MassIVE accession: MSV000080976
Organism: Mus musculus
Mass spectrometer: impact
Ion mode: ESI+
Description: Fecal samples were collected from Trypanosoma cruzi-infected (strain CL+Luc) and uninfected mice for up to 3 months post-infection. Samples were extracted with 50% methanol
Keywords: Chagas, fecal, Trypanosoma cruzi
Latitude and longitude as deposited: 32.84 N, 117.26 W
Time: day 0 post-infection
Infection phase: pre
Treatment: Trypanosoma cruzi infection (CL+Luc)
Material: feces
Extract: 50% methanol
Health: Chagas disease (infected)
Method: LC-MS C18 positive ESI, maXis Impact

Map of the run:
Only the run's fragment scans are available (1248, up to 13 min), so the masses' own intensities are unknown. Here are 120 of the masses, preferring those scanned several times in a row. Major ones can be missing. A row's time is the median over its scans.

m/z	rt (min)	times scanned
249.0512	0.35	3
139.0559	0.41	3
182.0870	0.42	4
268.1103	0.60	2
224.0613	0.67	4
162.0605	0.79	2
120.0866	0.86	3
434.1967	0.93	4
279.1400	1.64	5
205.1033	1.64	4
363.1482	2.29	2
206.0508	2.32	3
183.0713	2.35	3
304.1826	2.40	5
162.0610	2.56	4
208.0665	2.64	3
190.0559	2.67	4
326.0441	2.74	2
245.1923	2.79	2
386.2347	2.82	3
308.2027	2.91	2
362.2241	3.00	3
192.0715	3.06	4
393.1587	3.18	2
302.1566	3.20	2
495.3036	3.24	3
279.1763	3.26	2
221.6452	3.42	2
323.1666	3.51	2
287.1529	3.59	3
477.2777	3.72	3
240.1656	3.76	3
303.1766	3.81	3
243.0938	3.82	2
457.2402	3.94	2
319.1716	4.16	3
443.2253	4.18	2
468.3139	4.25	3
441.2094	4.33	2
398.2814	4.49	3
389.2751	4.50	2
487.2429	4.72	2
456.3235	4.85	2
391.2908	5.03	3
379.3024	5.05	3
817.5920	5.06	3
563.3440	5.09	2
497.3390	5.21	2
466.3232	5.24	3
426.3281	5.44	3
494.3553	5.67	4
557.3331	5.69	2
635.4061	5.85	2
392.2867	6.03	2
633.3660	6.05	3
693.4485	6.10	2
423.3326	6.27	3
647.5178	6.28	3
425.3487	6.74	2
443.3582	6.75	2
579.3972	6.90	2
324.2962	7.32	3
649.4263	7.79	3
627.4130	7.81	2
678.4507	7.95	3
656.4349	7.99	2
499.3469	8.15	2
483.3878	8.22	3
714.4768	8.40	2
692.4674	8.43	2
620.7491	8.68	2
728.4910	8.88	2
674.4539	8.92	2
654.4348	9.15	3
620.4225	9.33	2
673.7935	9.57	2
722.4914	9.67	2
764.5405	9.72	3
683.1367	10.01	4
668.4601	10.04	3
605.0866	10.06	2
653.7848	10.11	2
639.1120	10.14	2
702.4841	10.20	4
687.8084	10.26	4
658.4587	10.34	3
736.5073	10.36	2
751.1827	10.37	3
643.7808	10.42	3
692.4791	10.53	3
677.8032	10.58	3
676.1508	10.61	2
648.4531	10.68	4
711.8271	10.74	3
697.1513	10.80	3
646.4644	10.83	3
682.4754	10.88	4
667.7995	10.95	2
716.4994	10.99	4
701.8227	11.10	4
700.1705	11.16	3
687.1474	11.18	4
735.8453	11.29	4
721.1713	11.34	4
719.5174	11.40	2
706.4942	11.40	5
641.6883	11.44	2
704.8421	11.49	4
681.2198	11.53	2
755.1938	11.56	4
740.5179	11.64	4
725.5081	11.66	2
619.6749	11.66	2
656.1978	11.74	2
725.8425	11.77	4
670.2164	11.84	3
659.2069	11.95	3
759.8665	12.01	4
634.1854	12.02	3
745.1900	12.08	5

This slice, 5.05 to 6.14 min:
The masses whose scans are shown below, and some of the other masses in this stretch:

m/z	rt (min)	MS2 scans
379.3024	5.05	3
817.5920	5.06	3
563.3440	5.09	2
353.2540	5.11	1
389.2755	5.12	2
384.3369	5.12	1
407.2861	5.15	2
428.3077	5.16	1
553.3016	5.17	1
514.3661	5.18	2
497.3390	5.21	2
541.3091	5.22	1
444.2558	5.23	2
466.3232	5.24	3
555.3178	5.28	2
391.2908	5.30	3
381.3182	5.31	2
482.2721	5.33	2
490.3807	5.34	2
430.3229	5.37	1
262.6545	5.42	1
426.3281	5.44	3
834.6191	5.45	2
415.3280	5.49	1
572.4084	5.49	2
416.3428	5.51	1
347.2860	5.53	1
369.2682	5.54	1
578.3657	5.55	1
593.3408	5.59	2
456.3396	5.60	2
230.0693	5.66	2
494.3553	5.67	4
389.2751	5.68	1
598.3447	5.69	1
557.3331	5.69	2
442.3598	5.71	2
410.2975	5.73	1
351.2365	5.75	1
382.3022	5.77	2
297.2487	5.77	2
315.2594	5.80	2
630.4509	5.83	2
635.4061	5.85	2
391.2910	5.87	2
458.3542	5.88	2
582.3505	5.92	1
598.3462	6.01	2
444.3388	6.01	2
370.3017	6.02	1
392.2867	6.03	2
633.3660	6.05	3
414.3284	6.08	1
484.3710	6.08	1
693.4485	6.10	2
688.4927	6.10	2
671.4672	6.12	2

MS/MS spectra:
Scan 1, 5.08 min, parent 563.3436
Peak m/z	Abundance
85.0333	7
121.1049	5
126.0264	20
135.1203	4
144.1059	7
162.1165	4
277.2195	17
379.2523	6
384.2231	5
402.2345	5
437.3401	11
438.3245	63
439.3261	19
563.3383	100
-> Ion formula probably C27H51N2O8S+. A better scan would help confirm this. Confidence 0.58.
Fragment ions:
402.2345 = C20H36NO5S+
384.2231 = C20H34NO4S+
Structure candidates for C27H50N2O8S [M+H]+, most likely first:
C[N+](C)(C)CC(CC(=O)[O-])OC(=O)CCCCCCCC=CCCCCCCCC(=O)NCCS(=O)(=O)O (in silico): 0.10
other: 0.90

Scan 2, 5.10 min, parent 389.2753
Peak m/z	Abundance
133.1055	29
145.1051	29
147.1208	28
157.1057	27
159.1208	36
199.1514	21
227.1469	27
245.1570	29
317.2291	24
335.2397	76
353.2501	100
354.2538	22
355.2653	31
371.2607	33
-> Ranked ion formulas (unconfirmed): C21H41O4S+, score 0.21.

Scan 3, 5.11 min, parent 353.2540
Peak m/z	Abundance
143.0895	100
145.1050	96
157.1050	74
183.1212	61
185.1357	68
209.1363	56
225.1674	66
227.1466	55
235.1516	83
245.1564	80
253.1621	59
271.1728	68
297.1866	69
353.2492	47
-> Ranked ion formulas (unconfirmed): C21H37O2S+, score 0.53. The first would be C21H36O2S as [M+H]+. Assuming C21H37O2S+: assigned ions: 271.1728 C15H27O2S+, 253.1621 C15H25OS+, 245.1564 C13H25O2S+, 235.1516 C15H23S+, 227.1466 C13H23OS+, 225.1674 C14H25S+, 209.1363 C13H21S+, 185.1357 C11H21S+, 183.1212 C11H19S+, 157.1050 C9H17S+, 145.1050 C8H17S+, 143.0895 C8H15S+.

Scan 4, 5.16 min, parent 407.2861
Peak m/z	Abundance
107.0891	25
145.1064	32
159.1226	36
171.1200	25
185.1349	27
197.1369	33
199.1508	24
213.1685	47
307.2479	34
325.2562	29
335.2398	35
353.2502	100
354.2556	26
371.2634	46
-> Ranked ion formulas (unconfirmed): C21H43O5S+, score 0.14. Precursor loses 2 H2O to 371.2634.

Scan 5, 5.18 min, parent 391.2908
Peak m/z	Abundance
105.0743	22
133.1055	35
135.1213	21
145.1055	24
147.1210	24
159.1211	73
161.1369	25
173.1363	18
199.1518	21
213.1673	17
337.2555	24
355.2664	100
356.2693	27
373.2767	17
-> Ranked ion formulas (unconfirmed): C21H43O4S+, score 0.22.

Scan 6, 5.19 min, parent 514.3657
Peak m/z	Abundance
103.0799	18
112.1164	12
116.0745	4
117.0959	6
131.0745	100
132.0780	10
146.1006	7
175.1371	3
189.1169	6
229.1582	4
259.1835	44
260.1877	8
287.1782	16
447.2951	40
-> Ion formula probably C24H52NO10+. A better scan would help confirm this. Confidence 0.69.
Fragment ions:
447.2951 = C23H43O8+
229.1582 = C16H21O+

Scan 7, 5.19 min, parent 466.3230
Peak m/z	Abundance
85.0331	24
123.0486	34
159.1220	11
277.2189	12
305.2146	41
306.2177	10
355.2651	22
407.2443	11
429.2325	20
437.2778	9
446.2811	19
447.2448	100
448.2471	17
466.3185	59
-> Ion formula probably C26H44NO6+. A better scan would help confirm this. Much of the strong signal is not assigned to this ion.

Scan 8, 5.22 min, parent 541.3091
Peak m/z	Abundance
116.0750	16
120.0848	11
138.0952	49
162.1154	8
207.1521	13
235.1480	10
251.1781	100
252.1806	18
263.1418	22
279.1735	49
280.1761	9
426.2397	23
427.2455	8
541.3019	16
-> Likely formula C29H40N4O6 ([M+H]+, ion C29H41N4O6+). Confidence 0.72.
Fragment ions:
541.3019 = precursor
426.2397 = C24H32N3O4+
263.1418 = C14H19N2O3+
251.1781 = C14H23N2O2+
235.1480 = C18H19+
207.1521 = C12H19N2O+

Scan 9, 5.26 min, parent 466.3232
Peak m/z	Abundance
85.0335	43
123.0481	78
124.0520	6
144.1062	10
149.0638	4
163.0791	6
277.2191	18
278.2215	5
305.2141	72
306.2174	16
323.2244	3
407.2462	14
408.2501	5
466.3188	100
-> Ion formula C26H44NO6+; adduct and structure open.

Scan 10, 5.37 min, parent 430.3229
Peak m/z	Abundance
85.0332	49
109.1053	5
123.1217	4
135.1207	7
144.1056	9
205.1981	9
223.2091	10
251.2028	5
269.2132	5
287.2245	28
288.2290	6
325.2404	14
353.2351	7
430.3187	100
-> Ion formula C23H44NO6+; adduct and structure open.

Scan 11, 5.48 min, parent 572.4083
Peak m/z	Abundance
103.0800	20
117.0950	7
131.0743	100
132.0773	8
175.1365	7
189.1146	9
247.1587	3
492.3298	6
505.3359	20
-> Ion formula probably C27H58NO11+. A better scan would help confirm this. Confidence 0.63.
Fragment ions:
505.3359 = C26H49O9+
189.1146 = C9H17O4+

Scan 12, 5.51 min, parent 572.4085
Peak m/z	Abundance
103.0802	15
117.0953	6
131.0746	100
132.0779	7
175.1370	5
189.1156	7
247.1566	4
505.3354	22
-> Ion formula probably C27H58NO11+. A better scan would help confirm this. Confidence 0.54.
Fragment ions:
505.3354 = C26H49O9+
247.1566 = C12H23O5+

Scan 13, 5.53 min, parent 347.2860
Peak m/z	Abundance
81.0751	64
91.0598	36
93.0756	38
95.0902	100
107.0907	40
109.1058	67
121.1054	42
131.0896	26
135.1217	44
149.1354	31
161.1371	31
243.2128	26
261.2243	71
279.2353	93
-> No confident match or formula.

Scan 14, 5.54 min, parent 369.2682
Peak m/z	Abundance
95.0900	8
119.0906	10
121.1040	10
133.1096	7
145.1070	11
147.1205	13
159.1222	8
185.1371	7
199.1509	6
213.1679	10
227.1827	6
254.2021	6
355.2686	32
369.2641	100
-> Ion formula probably C21H37O5+. This ion alone may not settle the call.

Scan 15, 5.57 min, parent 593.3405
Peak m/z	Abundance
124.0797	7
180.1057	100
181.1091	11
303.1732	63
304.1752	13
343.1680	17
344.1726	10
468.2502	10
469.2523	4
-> Ion formula C33H45N4O6+; adduct and structure open.

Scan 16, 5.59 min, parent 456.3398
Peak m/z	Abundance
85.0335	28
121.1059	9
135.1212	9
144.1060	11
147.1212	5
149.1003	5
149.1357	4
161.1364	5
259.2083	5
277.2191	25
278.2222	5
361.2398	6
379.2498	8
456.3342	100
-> Ion formula probably C25H46NO6+.

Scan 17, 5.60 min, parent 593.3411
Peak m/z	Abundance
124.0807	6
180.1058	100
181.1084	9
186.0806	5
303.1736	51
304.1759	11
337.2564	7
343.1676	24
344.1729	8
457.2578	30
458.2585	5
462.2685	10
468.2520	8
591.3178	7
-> Ion formula C33H45N4O6+; adduct and structure open. A better scan would help confirm this.

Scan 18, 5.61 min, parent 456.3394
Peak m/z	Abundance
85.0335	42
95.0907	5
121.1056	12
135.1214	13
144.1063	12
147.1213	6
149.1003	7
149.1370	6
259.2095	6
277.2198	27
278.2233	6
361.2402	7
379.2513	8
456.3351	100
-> Ion formula probably C25H46NO6+.

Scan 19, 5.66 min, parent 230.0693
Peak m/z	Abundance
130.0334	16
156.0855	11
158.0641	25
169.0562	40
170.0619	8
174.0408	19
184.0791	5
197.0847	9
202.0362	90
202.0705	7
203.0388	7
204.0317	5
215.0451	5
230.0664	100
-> Ranked ion formulas (unconfirmed): C10H16NOS2+, score 0.48.

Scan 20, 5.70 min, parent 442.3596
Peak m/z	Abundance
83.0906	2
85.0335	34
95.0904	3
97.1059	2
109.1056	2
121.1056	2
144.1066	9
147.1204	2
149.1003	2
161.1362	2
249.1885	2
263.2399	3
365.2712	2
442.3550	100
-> Ion formula probably C25H48NO5+.

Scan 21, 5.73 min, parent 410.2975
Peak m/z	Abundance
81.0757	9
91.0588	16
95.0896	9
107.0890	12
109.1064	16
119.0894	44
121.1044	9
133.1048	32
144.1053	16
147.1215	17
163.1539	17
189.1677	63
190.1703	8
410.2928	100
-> Unknown.

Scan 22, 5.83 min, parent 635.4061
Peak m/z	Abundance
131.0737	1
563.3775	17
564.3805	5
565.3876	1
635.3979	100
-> Likely formula C30H60O12 ([M+Na]+, ion C30H60NaO12+). This ion alone may not settle the call. Confidence 0.87.

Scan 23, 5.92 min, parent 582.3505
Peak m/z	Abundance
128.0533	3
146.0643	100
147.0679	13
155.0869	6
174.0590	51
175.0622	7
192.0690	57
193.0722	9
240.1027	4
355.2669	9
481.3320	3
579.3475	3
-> Ion formula probably C34H48NO7+. A better scan would help confirm this. Much of the strong signal is not assigned to this ion.

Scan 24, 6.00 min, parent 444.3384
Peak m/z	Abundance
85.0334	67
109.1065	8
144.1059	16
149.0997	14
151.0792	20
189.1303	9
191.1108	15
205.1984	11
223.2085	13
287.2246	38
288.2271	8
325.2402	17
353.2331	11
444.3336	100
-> Ion formula probably C24H46NO6+.

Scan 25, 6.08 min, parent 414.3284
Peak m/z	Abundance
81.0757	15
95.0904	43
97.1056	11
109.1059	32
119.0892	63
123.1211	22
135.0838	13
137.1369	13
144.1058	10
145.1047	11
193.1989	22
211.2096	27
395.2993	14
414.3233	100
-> Unassigned.

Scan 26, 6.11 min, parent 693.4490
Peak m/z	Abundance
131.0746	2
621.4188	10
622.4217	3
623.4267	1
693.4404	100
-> Likely formula C33H66O13 ([M+Na]+, ion C33H66NaO13+). This ion alone may not settle the call. Confidence 0.79.

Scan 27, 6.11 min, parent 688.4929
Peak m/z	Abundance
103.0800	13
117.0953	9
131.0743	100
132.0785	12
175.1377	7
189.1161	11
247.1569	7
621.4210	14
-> Appears at about the same time as scan 26, and together they fit one molecule, C33H66O13, as [M+Na]+ there and [M+NH4]+ here. The ion is then C33H70NO13+.
Fragment ions:
621.4210 = C32H61O11+
247.1569 = C12H23O5+

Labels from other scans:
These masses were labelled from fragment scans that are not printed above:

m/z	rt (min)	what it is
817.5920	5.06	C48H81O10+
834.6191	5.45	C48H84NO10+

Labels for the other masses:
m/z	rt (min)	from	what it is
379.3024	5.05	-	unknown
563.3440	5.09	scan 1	tentatively C27H51N2O8S+
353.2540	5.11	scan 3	unknown
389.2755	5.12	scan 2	unknown
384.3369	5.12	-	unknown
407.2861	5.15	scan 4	unknown
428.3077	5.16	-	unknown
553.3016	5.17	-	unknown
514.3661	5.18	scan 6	tentatively C24H52NO10+
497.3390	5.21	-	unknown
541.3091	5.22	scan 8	probably C29H40N4O6 [M+H]+
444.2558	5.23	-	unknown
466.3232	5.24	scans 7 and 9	tentatively C26H44NO6+ (the spectrum may be mixed)
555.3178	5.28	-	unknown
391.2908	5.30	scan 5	unknown
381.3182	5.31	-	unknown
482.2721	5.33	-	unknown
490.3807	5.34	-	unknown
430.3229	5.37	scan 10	probably C23H44NO6+
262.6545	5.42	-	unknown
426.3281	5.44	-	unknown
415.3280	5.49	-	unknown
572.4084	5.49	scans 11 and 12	tentatively C27H58NO11+
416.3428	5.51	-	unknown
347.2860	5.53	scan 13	unknown
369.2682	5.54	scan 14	tentatively C21H37O5+
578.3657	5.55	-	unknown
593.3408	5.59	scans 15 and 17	probably C33H45N4O6+
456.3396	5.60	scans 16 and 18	tentatively C25H46NO6+
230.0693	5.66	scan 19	unknown
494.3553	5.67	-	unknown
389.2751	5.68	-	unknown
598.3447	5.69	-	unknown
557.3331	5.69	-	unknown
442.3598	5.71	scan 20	tentatively C25H48NO5+
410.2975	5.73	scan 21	unknown
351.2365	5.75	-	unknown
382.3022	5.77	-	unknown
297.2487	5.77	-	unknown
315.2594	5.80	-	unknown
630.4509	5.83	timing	probably [M+NH4]+ of the molecule that gives 635.4061 (C30H60O12)
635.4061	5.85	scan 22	probably C30H60O12 [M+Na]+
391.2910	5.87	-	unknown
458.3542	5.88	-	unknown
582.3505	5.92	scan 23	tentatively C34H48NO7+ (the spectrum may be mixed)
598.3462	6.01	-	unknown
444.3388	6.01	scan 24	tentatively C24H46NO6+
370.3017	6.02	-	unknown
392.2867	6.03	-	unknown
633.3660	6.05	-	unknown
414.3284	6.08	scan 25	unknown
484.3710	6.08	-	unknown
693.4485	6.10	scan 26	probably C33H66O13 [M+Na]+
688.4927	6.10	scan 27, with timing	probably [M+NH4]+ of the molecule that gives 693.4485 (C33H66O13)
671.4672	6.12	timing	probably [M+H]+ of the molecule that gives 693.4485 (C33H66O13)

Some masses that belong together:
- At 5.85 min, 2 masses probably come from one molecule, C30H60O12: 635.4061 [M+Na]+ and 630.4509 [M+NH4]+.
- At 6.10 min, 3 masses probably come from one molecule, C33H66O13: 693.4485 [M+Na]+, 671.4672 [M+H]+ and 688.4927 [M+NH4]+.